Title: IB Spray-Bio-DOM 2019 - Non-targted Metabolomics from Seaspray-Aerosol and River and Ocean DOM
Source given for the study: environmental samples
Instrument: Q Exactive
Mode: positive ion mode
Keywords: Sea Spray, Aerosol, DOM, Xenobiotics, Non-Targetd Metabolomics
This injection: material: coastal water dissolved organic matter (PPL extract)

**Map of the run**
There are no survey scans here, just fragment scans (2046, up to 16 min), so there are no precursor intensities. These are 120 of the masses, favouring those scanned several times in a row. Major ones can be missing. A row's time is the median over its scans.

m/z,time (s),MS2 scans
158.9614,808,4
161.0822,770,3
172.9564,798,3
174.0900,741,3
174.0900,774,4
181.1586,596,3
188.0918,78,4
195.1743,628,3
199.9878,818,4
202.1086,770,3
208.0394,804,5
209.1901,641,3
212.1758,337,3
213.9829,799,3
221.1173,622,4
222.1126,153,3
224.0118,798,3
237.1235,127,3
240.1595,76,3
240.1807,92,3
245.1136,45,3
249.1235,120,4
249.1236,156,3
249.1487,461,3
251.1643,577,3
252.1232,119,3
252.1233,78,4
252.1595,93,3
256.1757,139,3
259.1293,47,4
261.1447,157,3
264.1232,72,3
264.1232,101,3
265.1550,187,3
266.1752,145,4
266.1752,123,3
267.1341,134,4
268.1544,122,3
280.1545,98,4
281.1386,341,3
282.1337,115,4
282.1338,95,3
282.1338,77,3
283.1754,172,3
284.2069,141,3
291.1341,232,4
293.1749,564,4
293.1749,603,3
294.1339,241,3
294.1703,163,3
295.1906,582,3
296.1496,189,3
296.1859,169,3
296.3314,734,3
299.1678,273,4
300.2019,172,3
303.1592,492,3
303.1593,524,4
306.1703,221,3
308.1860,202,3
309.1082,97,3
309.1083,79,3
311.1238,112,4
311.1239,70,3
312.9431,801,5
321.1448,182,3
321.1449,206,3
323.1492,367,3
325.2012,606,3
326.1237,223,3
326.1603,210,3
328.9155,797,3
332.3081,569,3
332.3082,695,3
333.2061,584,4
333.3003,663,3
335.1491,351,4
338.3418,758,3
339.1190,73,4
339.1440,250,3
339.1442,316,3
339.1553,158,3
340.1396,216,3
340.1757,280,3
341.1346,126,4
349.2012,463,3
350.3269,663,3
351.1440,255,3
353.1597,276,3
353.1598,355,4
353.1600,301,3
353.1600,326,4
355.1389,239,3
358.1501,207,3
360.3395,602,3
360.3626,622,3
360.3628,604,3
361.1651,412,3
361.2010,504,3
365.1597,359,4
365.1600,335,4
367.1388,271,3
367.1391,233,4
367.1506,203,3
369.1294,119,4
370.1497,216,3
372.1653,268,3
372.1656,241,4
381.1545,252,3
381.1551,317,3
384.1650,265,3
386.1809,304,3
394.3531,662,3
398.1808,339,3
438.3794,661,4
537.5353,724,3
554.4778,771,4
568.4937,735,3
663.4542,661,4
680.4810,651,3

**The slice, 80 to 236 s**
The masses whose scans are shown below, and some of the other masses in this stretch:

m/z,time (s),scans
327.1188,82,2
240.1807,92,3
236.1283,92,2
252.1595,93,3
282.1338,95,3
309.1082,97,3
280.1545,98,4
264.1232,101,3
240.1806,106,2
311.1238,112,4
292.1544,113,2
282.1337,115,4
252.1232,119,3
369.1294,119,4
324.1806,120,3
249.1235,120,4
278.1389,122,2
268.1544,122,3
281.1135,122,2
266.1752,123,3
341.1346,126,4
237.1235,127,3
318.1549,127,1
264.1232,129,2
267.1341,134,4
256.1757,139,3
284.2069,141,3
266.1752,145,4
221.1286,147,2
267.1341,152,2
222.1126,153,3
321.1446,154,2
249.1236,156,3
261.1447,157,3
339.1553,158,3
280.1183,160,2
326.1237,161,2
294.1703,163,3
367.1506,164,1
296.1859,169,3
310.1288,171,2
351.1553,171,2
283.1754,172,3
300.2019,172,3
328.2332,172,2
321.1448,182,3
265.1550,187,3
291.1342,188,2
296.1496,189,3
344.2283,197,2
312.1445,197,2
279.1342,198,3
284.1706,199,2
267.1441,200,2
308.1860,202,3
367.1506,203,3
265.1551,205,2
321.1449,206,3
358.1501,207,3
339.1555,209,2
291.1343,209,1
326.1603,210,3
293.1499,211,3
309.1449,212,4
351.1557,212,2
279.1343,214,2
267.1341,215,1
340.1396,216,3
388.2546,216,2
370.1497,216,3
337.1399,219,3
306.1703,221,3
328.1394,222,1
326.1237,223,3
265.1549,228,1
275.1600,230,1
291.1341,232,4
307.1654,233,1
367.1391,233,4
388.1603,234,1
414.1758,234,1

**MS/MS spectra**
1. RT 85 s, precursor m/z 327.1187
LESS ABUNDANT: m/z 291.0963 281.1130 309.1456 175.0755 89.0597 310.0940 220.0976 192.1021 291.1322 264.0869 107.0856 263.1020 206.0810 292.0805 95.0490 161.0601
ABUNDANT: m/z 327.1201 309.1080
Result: Likely formula C14H18N2O7 ([M+H]+, ion C14H19N2O7+).
Peaks: 89.0597 C4H9O2+ | 95.0490 C6H7O+ | 107.0856 C8H11+ | 161.0601 C10H9O2+ (C4H10N2O5 lost) | 175.0755 C11H11O2+ (C3H8N2O5 lost) | 192.1021 C11H14NO2+ (C3H5NO5 lost) | 206.0810 C11H12NO3+ (C3H7NO4 lost) | 220.0976 C12H14NO3+ (C2H5NO4 lost) | 263.1020 C13H15N2O4+ (CH2O2 + H2O lost) | 264.0869 C13H14NO5+ (CH5NO2 lost) | 281.1130 C13H17N2O5+ (CH2O2 lost) | 309.1080 C14H17N2O6+ (H2O lost) | 327.1201 C14H19N2O7+ (precursor)
Candidates for C14H18N2O7 [M+H]+, with the chance of each: 0.07 Humilixanthin, O=C(O)C1=CC(=CC=NC(CCCO)C(=O)O)CC(C(=O)O)N1 | 0.05 NC(Cc1ccc(O)c(C(CC(N)C(=O)O)C(=O)O)c1)C(=O)O | 0.88 not listed

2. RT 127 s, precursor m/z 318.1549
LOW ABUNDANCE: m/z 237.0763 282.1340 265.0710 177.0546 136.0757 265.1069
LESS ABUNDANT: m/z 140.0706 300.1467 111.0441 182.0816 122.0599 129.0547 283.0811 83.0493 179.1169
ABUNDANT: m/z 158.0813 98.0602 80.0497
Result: Composition C14H24NO7+; not identified further.
Peaks: 80.0497 C5H6N+ | 83.0493 C5H7O+ | 98.0602 C5H8NO+ | 111.0441 C6H7O2+ | 122.0599 C7H8NO+ (C7H16O6 lost) | 129.0547 C6H9O3+ (C8H15NO4 lost) | 136.0757 C8H10NO+ (C6H14O6 lost) | 140.0706 C7H10NO2+ (C7H14O5 lost) | 158.0813 C7H12NO3+ (C7H12O4 lost) | 182.0816 C9H12NO3+ (C5H12O4 lost) | 237.0763 C12H13O5+ | 265.1069 C14H17O5+ (2 H2O + NH3 lost) | 282.1340 C14H20NO5+ (2 H2O lost)

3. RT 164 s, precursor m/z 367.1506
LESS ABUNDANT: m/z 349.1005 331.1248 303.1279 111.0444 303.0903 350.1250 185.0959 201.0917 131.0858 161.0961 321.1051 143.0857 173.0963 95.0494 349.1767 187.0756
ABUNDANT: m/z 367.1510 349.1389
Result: Composition C17H23N2O7+; not identified further. This ion alone may not settle the call.
Peaks: 95.0494 C6H7O+ | 111.0444 C6H7O2+ | 131.0858 C10H11+ | 143.0857 C11H11+ | 173.0963 C12H13O+ (C5H10N2O6 lost) | 185.0959 C13H13O+ (C4H10N2O6 lost) | 187.0756 C12H11O2+ (C5H12N2O5 lost) | 201.0917 C13H13O2+ (C4H10N2O5 lost) | 349.1389 C17H21N2O6+ (H2O lost) | 367.1510 C17H23N2O7+ (precursor)

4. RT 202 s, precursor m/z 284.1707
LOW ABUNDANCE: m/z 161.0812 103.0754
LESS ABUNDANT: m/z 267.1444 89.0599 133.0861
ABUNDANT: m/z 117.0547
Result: [M+NH4]+ of C11H22O7; best candidate, uncertain: COC(=O)COCCOCCOCCOCCO. Class: Carboxylic acids and derivatives.
Peaks: 89.0599 C4H9O2+ (C7H17NO5 lost) | 103.0754 C5H11O2+ (C6H15NO5 lost) | 117.0547 C5H9O3+ | 267.1444 C11H23O7+ (NH3 lost)
Candidates for C11H22O7 [M+NH4]+, with the chance of each: 0.69 COC(=O)COCCOCCOCCOCCO | 0.31 not listed

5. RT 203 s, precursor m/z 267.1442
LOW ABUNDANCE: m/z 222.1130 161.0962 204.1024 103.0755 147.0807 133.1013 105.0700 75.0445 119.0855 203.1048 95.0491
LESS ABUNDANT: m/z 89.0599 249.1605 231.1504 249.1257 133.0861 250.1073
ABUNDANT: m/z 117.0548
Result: Appears at about the same time as scan 4, and the two masses fit one molecule, C11H22O7, as [M+NH4]+ there and [M+H]+ here. So this ion is probably C11H23O7+.
Peaks: 75.0445 C3H7O2+ (C8H16O5 lost) | 89.0599 C4H9O2+ (C7H14O5 lost) | 95.0491 C6H7O+ | 103.0755 C5H11O2+ (C6H12O5 lost) | 105.0700 C8H9+ | 117.0548 C5H9O3+ (C6H14O4 lost) | 119.0855 C9H11+ | 147.0807 C10H11O+

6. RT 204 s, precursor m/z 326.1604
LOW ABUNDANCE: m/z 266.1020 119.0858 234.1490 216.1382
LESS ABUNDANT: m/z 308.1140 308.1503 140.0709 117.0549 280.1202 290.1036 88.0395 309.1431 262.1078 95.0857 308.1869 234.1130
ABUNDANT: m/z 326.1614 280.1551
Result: Likely formula C16H23NO6 ([M+H]+, ion C16H24NO6+).
Peaks: 88.0395 C3H6NO2+ | 95.0857 C7H11+ | 117.0549 C5H9O3+ | 119.0858 C9H11+ | 140.0709 C7H10NO2+ (C9H14O4 lost) | 216.1382 C14H18NO+ (C2H6O5 lost) | 234.1130 C13H16NO3+ (C3H8O3 lost) | 234.1490 C14H20NO2+ (C2H4O4 lost) | 262.1078 C14H16NO4+ | 266.1020 C13H16NO5+ (C3H8O lost) | 280.1551 C15H22NO4+ (CH2O2 lost) | 308.1503 C16H22NO5+ (H2O lost) | 326.1614 C16H24NO6+ (precursor)

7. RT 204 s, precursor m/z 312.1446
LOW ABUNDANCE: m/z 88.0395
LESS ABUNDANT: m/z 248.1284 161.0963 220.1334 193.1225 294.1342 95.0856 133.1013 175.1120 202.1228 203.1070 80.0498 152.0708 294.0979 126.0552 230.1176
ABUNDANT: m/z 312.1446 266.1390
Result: Neutral formula C15H21NO6 ([M+H]+); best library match 3-Pyrrolidineacetic acid, 2-carboxy-4-[(1Z,3E,5R)-5-carboxy-1-methyl-1,3-hexadien-1-yl]-, (2S,3S,4S)-, SMILES CC(=CC=CC(C)C(=O)O)C1CNC(C(=O)O)C1CC(=O)O. Compound class: Carboxylic acids and derivatives.
Peaks: 80.0498 C5H6N+ | 88.0395 C3H6NO2+ | 95.0856 C7H11+ | 126.0552 C6H8NO2+ (C9H14O4 lost) | 152.0708 C8H10NO2+ (C7H12O4 lost) | 175.1120 C12H15O+ (C3H7NO5 lost) | 193.1225 C12H17O2+ (C3H5NO4 lost) | 202.1228 C13H16NO+ (C2H6O5 lost) | 203.1070 C13H15O2+ (C2H7NO4 lost) | 220.1334 C13H18NO2+ (C2H4O4 lost) | 230.1176 C14H16NO2+ | 248.1284 C14H18NO3+ (CH2O2 + H2O lost) | 266.1390 C14H20NO4+ (CH2O2 lost) | 294.1342 C15H20NO5+ (H2O lost) | 312.1446 C15H22NO6+ (precursor)

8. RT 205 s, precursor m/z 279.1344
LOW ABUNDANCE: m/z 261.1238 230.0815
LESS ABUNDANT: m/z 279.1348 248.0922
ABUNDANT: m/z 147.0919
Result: Composition C14H19N2O4+; not identified further. Class: Nucleoside and nucleotide analogues.
Peaks: 147.0919 C9H11N2+ (C5H8O4 lost) | 230.0815 C13H12NO3+ | 248.0922 C13H14NO4+ (CH5N lost) | 261.1238 C14H17N2O3+ (H2O lost) | 279.1348 C14H19N2O4+ (precursor)

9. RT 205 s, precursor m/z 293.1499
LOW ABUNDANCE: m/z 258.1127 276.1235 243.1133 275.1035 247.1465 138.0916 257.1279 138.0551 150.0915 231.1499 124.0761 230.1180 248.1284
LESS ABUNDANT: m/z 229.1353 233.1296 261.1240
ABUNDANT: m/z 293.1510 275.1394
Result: Composition C15H21N2O4+; not identified further.
Peaks: 124.0761 C7H10NO+ (C8H11NO3 lost) | 138.0551 C7H8NO2+ (C8H13NO2 lost) | 138.0916 C8H12NO+ (C7H9NO3 lost) | 150.0915 C9H12NO+ (C6H9NO3 lost) | 230.1180 C14H16NO2+ (CH5NO2 lost) | 231.1499 C14H19N2O+ (CH2O3 lost) | 233.1296 C13H17N2O2+ (C2H4O2 lost) | 243.1133 C14H15N2O2+ | 248.1284 C14H18NO3+ (CH3NO lost) | 257.1279 C15H17N2O2+ (2 H2O lost) | 258.1127 C15H16NO3+ (H2O + NH3 lost) | 261.1240 C14H17N2O3+ (CH4O lost) | 275.1394 C15H19N2O3+ (H2O lost) | 276.1235 C15H18NO4+ (NH3 lost) | 293.1510 C15H21N2O4+ (precursor)

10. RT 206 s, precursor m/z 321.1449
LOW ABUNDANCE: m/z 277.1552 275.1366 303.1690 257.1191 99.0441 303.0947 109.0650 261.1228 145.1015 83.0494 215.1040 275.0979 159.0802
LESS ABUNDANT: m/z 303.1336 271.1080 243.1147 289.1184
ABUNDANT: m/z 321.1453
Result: Composition C16H21N2O5+; not identified further.
Peaks: 83.0494 C5H7O+ | 99.0441 C5H7O2+ | 109.0650 C7H9O+ | 159.0802 C11H11O+ (C5H10N2O4 lost) | 261.1228 C14H17N2O3+ (C2H4O2 lost) | 271.1080 C15H15N2O3+ | 277.1552 C15H21N2O3+ (CO2 lost) | 289.1184 C15H17N2O4+ (CH4O lost) | 303.1336 C16H19N2O4+ (H2O lost) | 321.1453 C16H21N2O5+ (precursor)

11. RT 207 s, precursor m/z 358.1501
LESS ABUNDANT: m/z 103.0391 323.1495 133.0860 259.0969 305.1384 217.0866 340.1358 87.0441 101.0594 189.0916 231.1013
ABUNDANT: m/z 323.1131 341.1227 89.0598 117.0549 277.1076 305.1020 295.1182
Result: Composition C16H24NO8+; not identified further.
Peaks: 87.0441 C4H7O2+ | 89.0598 C4H9O2+ | 101.0594 C5H9O2+ | 103.0391 C4H7O3+ | 117.0549 C5H9O3+ | 189.0916 C12H13O2+ (C4H11NO6 lost) | 217.0866 C13H13O3+ | 231.1013 C14H15O3+ | 259.0969 C15H15O4+ | 277.1076 C15H17O5+ | 295.1182 C15H19O6+ (CH5NO2 lost) | 305.1020 C16H17O6+ (2 H2O + NH3 lost) | 323.1131 C16H19O7+ (H2O + NH3 lost) | 341.1227 C16H21O8+ (NH3 lost)

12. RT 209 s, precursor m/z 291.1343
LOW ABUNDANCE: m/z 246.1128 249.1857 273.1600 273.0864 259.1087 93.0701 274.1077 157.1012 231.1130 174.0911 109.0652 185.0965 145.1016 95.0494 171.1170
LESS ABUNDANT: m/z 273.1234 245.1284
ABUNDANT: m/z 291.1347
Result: Composition C15H19N2O4+; not identified further.
Peaks: 93.0701 C7H9+ (C8H10N2O4 lost) | 95.0494 C6H7O+ (C9H12N2O3 lost) | 109.0652 C7H9O+ (C8H10N2O3 lost) | 157.1012 C12H13+ (C3H6N2O4 lost) | 171.1170 C13H15+ (C2H4N2O4 lost) | 174.0911 C11H12NO+ (C4H7NO3 lost) | 185.0965 C13H13O+ (C2H6N2O3 lost) | 231.1130 C13H15N2O2+ (C2H4O2 lost) | 245.1284 C14H17N2O2+ (CH2O2 lost) | 246.1128 C14H16NO3+ (CH3NO lost) | 259.1087 C14H15N2O3+ (CH4O lost) | 273.1234 C15H17N2O3+ (H2O lost) | 274.1077 C15H16NO4+ (NH3 lost) | 291.1347 C15H19N2O4+ (precursor)

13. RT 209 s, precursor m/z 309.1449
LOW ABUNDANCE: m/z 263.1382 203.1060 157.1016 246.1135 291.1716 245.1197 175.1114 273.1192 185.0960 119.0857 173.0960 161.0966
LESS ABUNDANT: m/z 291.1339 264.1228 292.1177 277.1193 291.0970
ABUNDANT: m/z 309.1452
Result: Composition C15H21N2O5+; not identified further.
Peaks: 119.0857 C9H11+ (C6H10N2O5 lost) | 157.1016 C12H13+ (C3H8N2O5 lost) | 173.0960 C12H13O+ (C3H8N2O4 lost) | 175.1114 C12H15O+ (C3H6N2O4 lost) | 185.0960 C13H13O+ (C2H8N2O4 lost) | 203.1060 C13H15O2+ (C2H6N2O3 lost) | 246.1135 C14H16NO3+ (CH5NO2 lost) | 264.1228 C14H18NO4+ (CH3NO lost) | 277.1193 C14H17N2O4+ (CH4O lost) | 291.1339 C15H19N2O4+ (H2O lost) | 292.1177 C15H18NO5+ (NH3 lost) | 309.1452 C15H21N2O5+ (precursor)

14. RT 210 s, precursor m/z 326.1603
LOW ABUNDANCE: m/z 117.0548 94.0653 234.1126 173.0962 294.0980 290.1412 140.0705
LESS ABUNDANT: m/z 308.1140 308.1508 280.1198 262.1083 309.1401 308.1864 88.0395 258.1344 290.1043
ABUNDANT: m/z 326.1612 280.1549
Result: Likely formula C16H23NO6 ([M+H]+, ion C16H24NO6+).
Peaks: 88.0395 C3H6NO2+ | 94.0653 C6H8N+ | 117.0548 C5H9O3+ | 140.0705 C7H10NO2+ (C9H14O4 lost) | 173.0962 C12H13O+ (C4H11NO5 lost) | 234.1126 C13H16NO3+ (C3H8O3 lost) | 258.1344 C12H20NO5+ (C4H4O lost) | 262.1083 C14H16NO4+ | 280.1549 C15H22NO4+ (CH2O2 lost) | 326.1612 C16H24NO6+ (precursor)

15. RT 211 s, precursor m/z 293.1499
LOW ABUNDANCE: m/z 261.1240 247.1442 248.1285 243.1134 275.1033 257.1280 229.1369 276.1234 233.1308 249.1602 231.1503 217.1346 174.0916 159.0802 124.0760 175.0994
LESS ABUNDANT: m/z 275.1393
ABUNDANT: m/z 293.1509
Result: Composition C15H21N2O4+; not identified further.
Peaks: 124.0760 C7H10NO+ (C8H11NO3 lost) | 159.0802 C11H11O+ (C4H10N2O3 lost) | 174.0916 C11H12NO+ (C4H9NO3 lost) | 217.1346 C13H17N2O+ (C2H4O3 lost) | 231.1503 C14H19N2O+ (CH2O3 lost) | 243.1134 C14H15N2O2+ | 247.1442 C14H19N2O2+ (CH2O2 lost) | 248.1285 C14H18NO3+ (CH3NO lost) | 249.1602 C14H21N2O2+ (CO2 lost) | 257.1280 C15H17N2O2+ (2 H2O lost) | 261.1240 C14H17N2O3+ (CH4O lost) | 275.1393 C15H19N2O3+ (H2O lost) | 276.1234 C15H18NO4+ (NH3 lost) | 293.1509 C15H21N2O4+ (precursor)

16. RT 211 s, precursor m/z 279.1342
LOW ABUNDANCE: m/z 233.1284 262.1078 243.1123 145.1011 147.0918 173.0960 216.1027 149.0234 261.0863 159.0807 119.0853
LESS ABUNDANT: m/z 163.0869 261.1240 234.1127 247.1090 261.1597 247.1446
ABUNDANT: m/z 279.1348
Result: Best ion formula, uncertain: C14H19N2O4+.
Peaks: 119.0853 C9H11+ (C5H8N2O4 lost) | 147.0918 C9H11N2+ (C5H8O4 lost) | 149.0234 C8H5O3+ (C6H14N2O lost) | 159.0807 C11H11O+ (C3H8N2O3 lost) | 163.0869 C9H11N2O+ (C5H8O3 lost) | 173.0960 C12H13O+ (C2H6N2O3 lost) | 216.1027 C13H14NO2+ (CH5NO2 lost) | 233.1284 C13H17N2O2+ (CH2O2 lost) | 234.1127 C13H16NO3+ (CH3NO lost) | 243.1123 C14H15N2O2+ (2 H2O lost) | 261.1240 C14H17N2O3+ (H2O lost) | 262.1078 C14H16NO4+ (NH3 lost) | 279.1348 C14H19N2O4+ (precursor)

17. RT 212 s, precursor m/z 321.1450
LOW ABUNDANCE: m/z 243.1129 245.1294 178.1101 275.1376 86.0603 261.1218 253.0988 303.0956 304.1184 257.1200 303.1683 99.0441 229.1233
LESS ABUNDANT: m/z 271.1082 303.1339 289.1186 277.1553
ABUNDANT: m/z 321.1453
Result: Composition C16H21N2O5+; not identified further.
Peaks: 86.0603 C4H8NO+ | 99.0441 C5H7O2+ | 178.1101 C10H14N2O+• | 229.1233 C15H17O2+ (CH4N2O3 lost) | 243.1129 C14H15N2O2+ (C2H6O3 lost) | 245.1294 C14H17N2O2+ (C2H4O3 lost) | 271.1082 C15H15N2O3+ | 277.1553 C15H21N2O3+ (CO2 lost) | 289.1186 C15H17N2O4+ (CH4O lost) | 303.1339 C16H19N2O4+ (H2O lost) | 304.1184 C16H18NO5+ (NH3 lost) | 321.1453 C16H21N2O5+ (precursor)

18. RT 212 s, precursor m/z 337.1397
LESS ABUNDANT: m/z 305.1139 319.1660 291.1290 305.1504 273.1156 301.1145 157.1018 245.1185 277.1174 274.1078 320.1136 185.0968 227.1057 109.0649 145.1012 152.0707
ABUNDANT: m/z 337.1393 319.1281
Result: Composition C16H21N2O6+; not identified further.
Peaks: 109.0649 C7H9O+ | 152.0707 C8H10NO2+ (C8H11NO4 lost) | 157.1018 C12H13+ (C4H8N2O6 lost) | 185.0968 C13H13O+ (C3H8N2O5 lost) | 274.1078 C15H16NO4+ (CH5NO2 lost) | 305.1139 C15H17N2O5+ (CH4O lost) | 319.1281 C16H19N2O5+ (H2O lost) | 320.1136 C16H18NO6+ (NH3 lost) | 337.1393 C16H21N2O6+ (precursor)

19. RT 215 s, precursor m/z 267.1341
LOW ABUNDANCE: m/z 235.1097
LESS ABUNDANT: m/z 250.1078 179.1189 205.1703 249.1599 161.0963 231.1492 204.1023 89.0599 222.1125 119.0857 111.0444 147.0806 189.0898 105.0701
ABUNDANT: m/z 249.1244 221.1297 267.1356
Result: Composition C13H19N2O4+; not identified further.
Peaks: 89.0599 C4H9O2+ (C9H10N2O2 lost) | 105.0701 C8H9+ (C5H10N2O4 lost) | 111.0444 C6H7O2+ (C7H12N2O2 lost) | 119.0857 C9H11+ (C4H8N2O4 lost) | 147.0806 C10H11O+ (C3H8N2O3 lost) | 179.1189 C10H15N2O+ (C3H4O3 lost) | 204.1023 C12H14NO2+ (CH5NO2 lost) | 222.1125 C12H16NO3+ (CH3NO lost) | 249.1244 C13H17N2O3+ (H2O lost) | 250.1078 C13H16NO4+ (NH3 lost) | 267.1356 C13H19N2O4+ (precursor)

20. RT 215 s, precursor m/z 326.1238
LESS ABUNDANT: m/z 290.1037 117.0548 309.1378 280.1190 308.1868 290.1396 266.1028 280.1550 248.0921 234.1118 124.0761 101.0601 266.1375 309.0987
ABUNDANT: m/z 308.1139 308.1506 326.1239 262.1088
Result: Composition C15H20NO7+; not identified further.
Peaks: 101.0601 C5H9O2+ | 117.0548 C5H9O3+ | 124.0761 C7H10NO+ | 234.1118 C13H16NO3+ (C2H4O4 lost) | 248.0921 C13H14NO4+ (C2H6O3 lost) | 266.1028 C13H16NO5+ (C2H4O2 lost) | 280.1190 C14H18NO5+ (CH2O2 lost) | 308.1139 C15H18NO6+ (H2O lost) | 326.1239 C15H20NO7+ (precursor)

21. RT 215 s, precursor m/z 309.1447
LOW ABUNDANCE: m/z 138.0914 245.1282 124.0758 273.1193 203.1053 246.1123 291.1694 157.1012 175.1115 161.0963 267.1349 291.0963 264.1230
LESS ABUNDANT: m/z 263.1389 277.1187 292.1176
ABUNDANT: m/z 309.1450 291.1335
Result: Likely formula C15H20N2O5 ([M+H]+, ion C15H21N2O5+).
Peaks: 124.0758 C7H10NO+ (C8H11NO4 lost) | 138.0914 C8H12NO+ (C7H9NO4 lost) | 157.1012 C12H13+ (C3H8N2O5 lost) | 175.1115 C12H15O+ (C3H6N2O4 lost) | 245.1282 C14H17N2O2+ (CH2O2 + H2O lost) | 246.1123 C14H16NO3+ (CH5NO2 lost) | 263.1389 C14H19N2O3+ (CH2O2 lost) | 264.1230 C14H18NO4+ (CH3NO lost) | 267.1349 C13H19N2O4+ (C2H2O lost) | 277.1187 C14H17N2O4+ (CH4O lost) | 291.1335 C15H19N2O4+ (H2O lost) | 292.1176 C15H18NO5+ (NH3 lost) | 309.1450 C15H21N2O5+ (precursor)

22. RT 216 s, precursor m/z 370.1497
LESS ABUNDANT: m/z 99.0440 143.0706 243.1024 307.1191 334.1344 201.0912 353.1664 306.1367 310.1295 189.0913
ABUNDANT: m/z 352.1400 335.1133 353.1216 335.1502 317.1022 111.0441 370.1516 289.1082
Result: Composition C17H24NO8+; not identified further.
Peaks: 99.0440 C5H7O2+ | 111.0441 C6H7O2+ | 143.0706 C7H11O3+ | 189.0913 C12H13O2+ (C5H11NO6 lost) | 201.0912 C13H13O2+ (C4H11NO6 lost) | 243.1024 C15H15O3+ | 289.1082 C16H17O5+ | 310.1295 C15H20NO6+ (C2H4O2 lost) | 317.1022 C17H17O6+ (2 H2O + NH3 lost) | 335.1133 C17H19O7+ (H2O + NH3 lost) | 352.1400 C17H22NO7+ (H2O lost) | 370.1516 C17H24NO8+ (precursor)

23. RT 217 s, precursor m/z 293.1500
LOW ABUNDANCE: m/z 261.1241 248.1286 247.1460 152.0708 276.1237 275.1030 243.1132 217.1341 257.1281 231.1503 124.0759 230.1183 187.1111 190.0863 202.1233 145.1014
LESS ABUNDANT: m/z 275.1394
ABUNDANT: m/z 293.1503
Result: Composition C15H21N2O4+; not identified further.
Peaks: 124.0759 C7H10NO+ (C8H11NO3 lost) | 152.0708 C8H10NO2+ (C7H11NO2 lost) | 187.1111 C13H15O+ (C2H6N2O3 lost) | 190.0863 C11H12NO2+ (C4H9NO2 lost) | 202.1233 C13H16NO+ (C2H5NO3 lost) | 217.1341 C13H17N2O+ (C2H4O3 lost) | 230.1183 C14H16NO2+ (CH5NO2 lost) | 231.1503 C14H19N2O+ (CH2O3 lost) | 243.1132 C14H15N2O2+ | 248.1286 C14H18NO3+ (CH3NO lost) | 257.1281 C15H17N2O2+ (2 H2O lost) | 261.1241 C14H17N2O3+ (CH4O lost) | 275.1394 C15H19N2O3+ (H2O lost) | 276.1237 C15H18NO4+ (NH3 lost) | 293.1503 C15H21N2O4+ (precursor)

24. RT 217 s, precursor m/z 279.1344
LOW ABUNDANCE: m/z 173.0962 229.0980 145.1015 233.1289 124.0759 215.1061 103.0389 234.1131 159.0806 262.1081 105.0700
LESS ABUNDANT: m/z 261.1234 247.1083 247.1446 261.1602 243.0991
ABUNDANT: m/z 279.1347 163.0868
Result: Best ion formula, uncertain: C14H19N2O4+.
Peaks: 103.0389 C4H7O3+ (C10H12N2O lost) | 105.0700 C8H9+ (C6H10N2O4 lost) | 124.0759 C7H10NO+ (C7H9NO3 lost) | 159.0806 C11H11O+ (C3H8N2O3 lost) | 163.0868 C9H11N2O+ (C5H8O3 lost) | 173.0962 C12H13O+ (C2H6N2O3 lost) | 229.0980 C13H13N2O2+ | 233.1289 C13H17N2O2+ (CH2O2 lost) | 234.1131 C13H16NO3+ (CH3NO lost) | 247.1083 C13H15N2O3+ (CH4O lost) | 261.1234 C14H17N2O3+ (H2O lost) | 262.1081 C14H16NO4+ (NH3 lost) | 279.1347 C14H19N2O4+ (precursor)

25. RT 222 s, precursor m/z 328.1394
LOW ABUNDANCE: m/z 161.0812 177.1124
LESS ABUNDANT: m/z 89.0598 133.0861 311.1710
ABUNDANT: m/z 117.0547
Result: Composition C15H22NO7+; not identified further.
Peaks: 89.0598 C4H9O2+ | 117.0547 C5H9O3+ | 161.0812 C7H13O4+ (C8H9NO3 lost) | 177.1124 C8H17O4+ (C7H5NO3 lost)

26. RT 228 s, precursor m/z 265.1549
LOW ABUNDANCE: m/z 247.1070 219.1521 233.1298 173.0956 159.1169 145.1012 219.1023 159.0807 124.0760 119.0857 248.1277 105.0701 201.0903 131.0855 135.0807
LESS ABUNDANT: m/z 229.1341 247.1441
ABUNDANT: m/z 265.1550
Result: Composition C14H21N2O3+; not identified further.
Peaks: 105.0701 C8H9+ (C6H12N2O3 lost) | 119.0857 C9H11+ (C5H10N2O3 lost) | 124.0760 C7H10NO+ (C7H11NO2 lost) | 131.0855 C10H11+ (C4H10N2O3 lost) | 159.0807 C11H11O+ (C3H10N2O2 lost) | 159.1169 C12H15+ (C2H6N2O3 lost) | 173.0956 C12H13O+ (C2H8N2O2 lost) | 201.0903 C13H13O2+ | 219.1023 C13H15O3+ (CH6N2 lost) | 229.1341 C14H17N2O+ (2 H2O lost) | 247.1441 C14H19N2O2+ (H2O lost) | 248.1277 C14H18NO3+ (NH3 lost) | 265.1550 C14H21N2O3+ (precursor)

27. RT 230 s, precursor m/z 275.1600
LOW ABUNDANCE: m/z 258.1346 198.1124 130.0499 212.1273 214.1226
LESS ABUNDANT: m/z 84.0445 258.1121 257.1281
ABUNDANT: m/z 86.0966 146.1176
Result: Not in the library, but it fragments like gamma-Glutamylleucine (CC(C)CC(N=C(O)CCC(N)C(=O)O)C(=O)O) offset by +14.0157 = +CH2. Likely C12H22N2O5, observed as [M+H]+. Probably one more CH2 (methylated form or homolog); the site is not known. The link is tentative.
Peaks: 84.0445 C4H6NO+ (C8H17NO4 lost) | 86.0966 C5H12N+ (C7H11NO5 lost) | 130.0499 C5H8NO3+ (C7H15NO2 lost) | 146.1176 C7H16NO2+ (C5H7NO3 lost) | 198.1124 C10H16NO3+ (C2H7NO2 lost) | 212.1273 C11H18NO3+ (CH5NO2 lost) | 258.1346 C12H20NO5+ (NH3 lost)

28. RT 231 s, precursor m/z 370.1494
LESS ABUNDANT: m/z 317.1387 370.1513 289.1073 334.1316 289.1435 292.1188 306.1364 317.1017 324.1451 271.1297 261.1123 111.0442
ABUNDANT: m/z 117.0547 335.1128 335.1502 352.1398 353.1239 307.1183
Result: Composition C17H24NO8+; not identified further.
Peaks: 111.0442 C6H7O2+ | 117.0547 C5H9O3+ | 261.1123 C15H17O4+ (C2H7NO4 lost) | 289.1073 C16H17O5+ | 292.1188 C15H18NO5+ (C2H6O3 lost) | 307.1183 C16H19O6+ (CH5NO2 lost) | 317.1017 C17H17O6+ (2 H2O + NH3 lost) | 324.1451 C16H22NO6+ (CH2O2 lost) | 335.1128 C17H19O7+ (H2O + NH3 lost) | 352.1398 C17H22NO7+ (H2O lost) | 353.1239 C17H21O8+ (NH3 lost) | 370.1513 C17H24NO8+ (precursor)

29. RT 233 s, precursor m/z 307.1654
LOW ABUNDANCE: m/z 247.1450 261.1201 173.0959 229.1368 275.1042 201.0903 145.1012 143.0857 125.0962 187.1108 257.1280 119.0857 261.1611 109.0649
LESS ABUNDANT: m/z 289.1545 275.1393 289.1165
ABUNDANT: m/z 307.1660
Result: Composition C16H23N2O4+; not identified further.
Peaks: 109.0649 C7H9O+ (C9H14N2O3 lost) | 119.0857 C9H11+ (C7H12N2O4 lost) | 125.0962 C8H13O+ (C8H10N2O3 lost) | 143.0857 C11H11+ (C5H12N2O4 lost) | 173.0959 C12H13O+ (C4H10N2O3 lost) | 201.0903 C13H13O2+ (C3H10N2O2 lost) | 247.1450 C14H19N2O2+ (C2H4O2 lost) | 257.1280 C15H17N2O2+ | 275.1393 C15H19N2O3+ (CH4O lost) | 289.1545 C16H21N2O3+ (H2O lost) | 307.1660 C16H23N2O4+ (precursor)

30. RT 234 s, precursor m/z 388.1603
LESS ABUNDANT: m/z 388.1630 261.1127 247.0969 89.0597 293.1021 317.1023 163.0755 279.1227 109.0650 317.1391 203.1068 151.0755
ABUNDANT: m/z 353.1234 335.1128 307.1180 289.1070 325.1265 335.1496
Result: Composition C17H26NO9+; not identified further. Class: Prenol lipids.
Peaks: 89.0597 C4H9O2+ | 109.0650 C7H9O+ | 151.0755 C9H11O2+ | 163.0755 C10H11O2+ | 203.1068 C13H15O2+ (C4H11NO7 lost) | 247.0969 C14H15O4+ | 261.1127 C15H17O4+ | 279.1227 C15H19O5+ (C2H7NO4 lost) | 289.1070 C16H17O5+ | 293.1021 C15H17O6+ | 307.1180 C16H19O6+ | 317.1023 C17H17O6+ | 335.1128 C17H19O7+ (2 H2O + NH3 lost) | 353.1234 C17H21O8+ (H2O + NH3 lost) | 388.1630 C17H26NO9+ (precursor)

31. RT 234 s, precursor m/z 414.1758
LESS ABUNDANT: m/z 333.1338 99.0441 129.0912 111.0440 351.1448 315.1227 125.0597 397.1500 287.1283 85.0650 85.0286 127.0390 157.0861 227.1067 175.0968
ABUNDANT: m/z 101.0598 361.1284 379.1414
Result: Likely formula C19H24O9 ([M+NH4]+, ion C19H28NO9+).
Peaks: 85.0286 C4H5O2+ | 85.0650 C5H9O+ | 99.0441 C5H7O2+ | 101.0598 C5H9O2+ | 111.0440 C6H7O2+ | 125.0597 C7H9O2+ | 127.0390 C6H7O3+ | 129.0912 C7H13O2+ | 157.0861 C8H13O3+ | 175.0968 C8H15O4+ | 227.1067 C15H15O2+ | 287.1283 C17H19O4+ | 315.1227 C18H19O5+ | 333.1338 C18H21O6+ | 351.1448 C18H23O7+ (CH5NO2 lost) | 361.1284 C19H21O7+ (2 H2O + NH3 lost) | 397.1500 C19H25O9+ (NH3 lost)

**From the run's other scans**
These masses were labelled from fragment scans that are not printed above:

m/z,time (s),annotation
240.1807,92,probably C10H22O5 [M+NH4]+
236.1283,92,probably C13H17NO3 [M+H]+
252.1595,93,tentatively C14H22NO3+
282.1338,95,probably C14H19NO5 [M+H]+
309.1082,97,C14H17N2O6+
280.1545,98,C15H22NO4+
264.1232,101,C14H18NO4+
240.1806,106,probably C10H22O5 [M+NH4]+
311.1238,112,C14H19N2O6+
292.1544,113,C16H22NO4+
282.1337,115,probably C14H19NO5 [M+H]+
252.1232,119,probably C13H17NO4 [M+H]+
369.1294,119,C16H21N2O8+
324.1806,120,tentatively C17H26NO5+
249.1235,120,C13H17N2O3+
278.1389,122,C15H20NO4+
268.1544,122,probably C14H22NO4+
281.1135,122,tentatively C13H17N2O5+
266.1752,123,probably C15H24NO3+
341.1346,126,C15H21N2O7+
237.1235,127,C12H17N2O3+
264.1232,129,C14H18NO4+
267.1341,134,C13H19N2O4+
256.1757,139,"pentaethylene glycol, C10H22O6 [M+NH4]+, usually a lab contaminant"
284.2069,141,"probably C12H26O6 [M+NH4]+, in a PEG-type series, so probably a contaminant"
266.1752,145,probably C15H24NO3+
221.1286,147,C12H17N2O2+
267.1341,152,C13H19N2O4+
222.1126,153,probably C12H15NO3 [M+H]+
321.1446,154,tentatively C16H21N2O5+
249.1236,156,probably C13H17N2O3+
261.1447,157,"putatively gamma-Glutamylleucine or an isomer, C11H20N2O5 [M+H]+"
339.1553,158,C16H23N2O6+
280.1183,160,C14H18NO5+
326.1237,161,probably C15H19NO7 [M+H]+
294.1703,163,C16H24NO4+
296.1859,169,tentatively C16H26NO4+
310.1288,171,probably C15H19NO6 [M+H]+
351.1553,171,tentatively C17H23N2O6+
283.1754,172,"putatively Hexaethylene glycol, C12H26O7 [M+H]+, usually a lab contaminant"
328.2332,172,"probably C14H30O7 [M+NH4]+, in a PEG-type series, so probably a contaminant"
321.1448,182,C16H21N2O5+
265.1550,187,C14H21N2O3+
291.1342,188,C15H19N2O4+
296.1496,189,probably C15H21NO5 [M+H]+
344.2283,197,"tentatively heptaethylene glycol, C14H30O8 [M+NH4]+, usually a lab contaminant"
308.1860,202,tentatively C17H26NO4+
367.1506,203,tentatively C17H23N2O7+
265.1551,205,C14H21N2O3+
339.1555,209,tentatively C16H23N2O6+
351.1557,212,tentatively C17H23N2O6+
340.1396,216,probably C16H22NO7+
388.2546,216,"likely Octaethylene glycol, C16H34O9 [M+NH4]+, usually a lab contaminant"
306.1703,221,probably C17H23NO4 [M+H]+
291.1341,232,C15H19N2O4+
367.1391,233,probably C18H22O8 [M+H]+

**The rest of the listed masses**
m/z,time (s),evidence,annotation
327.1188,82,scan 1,probably C14H18N2O7 [M+H]+
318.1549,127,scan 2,C14H24NO7+
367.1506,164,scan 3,probably C17H23N2O7+
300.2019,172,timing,"probably [M+NH4]+ of the molecule that gives 283.1754 (putatively Hexaethylene glycol), usually a lab contaminant"
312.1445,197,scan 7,"putatively 3-Pyrrolidineacetic acid, 2-carboxy-4-[(1Z,3E,5R)-5-carboxy-1-methyl-1,3-hexadien-1-yl]-, (2S,3S,4S)-, C15H21NO6 [M+H]+"
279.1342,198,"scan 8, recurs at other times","C14H19N2O4+ (perhaps background, or a peak's tail)"
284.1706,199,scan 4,"tentatively COC(=O)COCCOCCOCCOCCO, C11H22O7 [M+NH4]+, usually a lab contaminant"
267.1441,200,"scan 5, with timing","probably [M+H]+ of the molecule that gives 284.1706 (tentatively COC(=O)COCCOCCOCCOCCO), usually a lab contaminant"
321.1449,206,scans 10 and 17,C16H21N2O5+
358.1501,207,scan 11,C16H24NO8+
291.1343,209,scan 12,C15H19N2O4+
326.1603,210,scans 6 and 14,probably C16H23NO6 [M+H]+
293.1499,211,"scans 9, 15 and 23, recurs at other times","C15H21N2O4+ (perhaps background, or a peak's tail)"
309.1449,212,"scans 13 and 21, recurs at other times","probably C15H20N2O5 [M+H]+ (perhaps background, or a peak's tail)"
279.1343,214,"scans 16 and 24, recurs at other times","tentatively C14H19N2O4+ (perhaps background, or a peak's tail)"
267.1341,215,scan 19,C13H19N2O4+
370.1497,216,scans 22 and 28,C17H24NO8+
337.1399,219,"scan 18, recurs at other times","C16H21N2O6+ (perhaps background, or a peak's tail)"
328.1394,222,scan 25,C15H22NO7+
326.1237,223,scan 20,C15H20NO7+
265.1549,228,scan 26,C14H21N2O3+
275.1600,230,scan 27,probably C12H22N2O5 [M+H]+
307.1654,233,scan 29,C16H23N2O4+
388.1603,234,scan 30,C17H26NO9+
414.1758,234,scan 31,probably C19H24O9 [M+NH4]+

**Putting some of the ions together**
- At 172 s, 2 masses probably come from one molecule, putatively Hexaethylene glycol (C12H26O7), usually a lab contaminant: 283.1754 [M+H]+ and 300.2019 [M+NH4]+.
- At 199 s, 2 masses probably come from one molecule, tentatively COC(=O)COCCOCCOCCOCCO (C11H22O7), usually a lab contaminant: 284.1706 [M+NH4]+ and 267.1441 [M+H]+.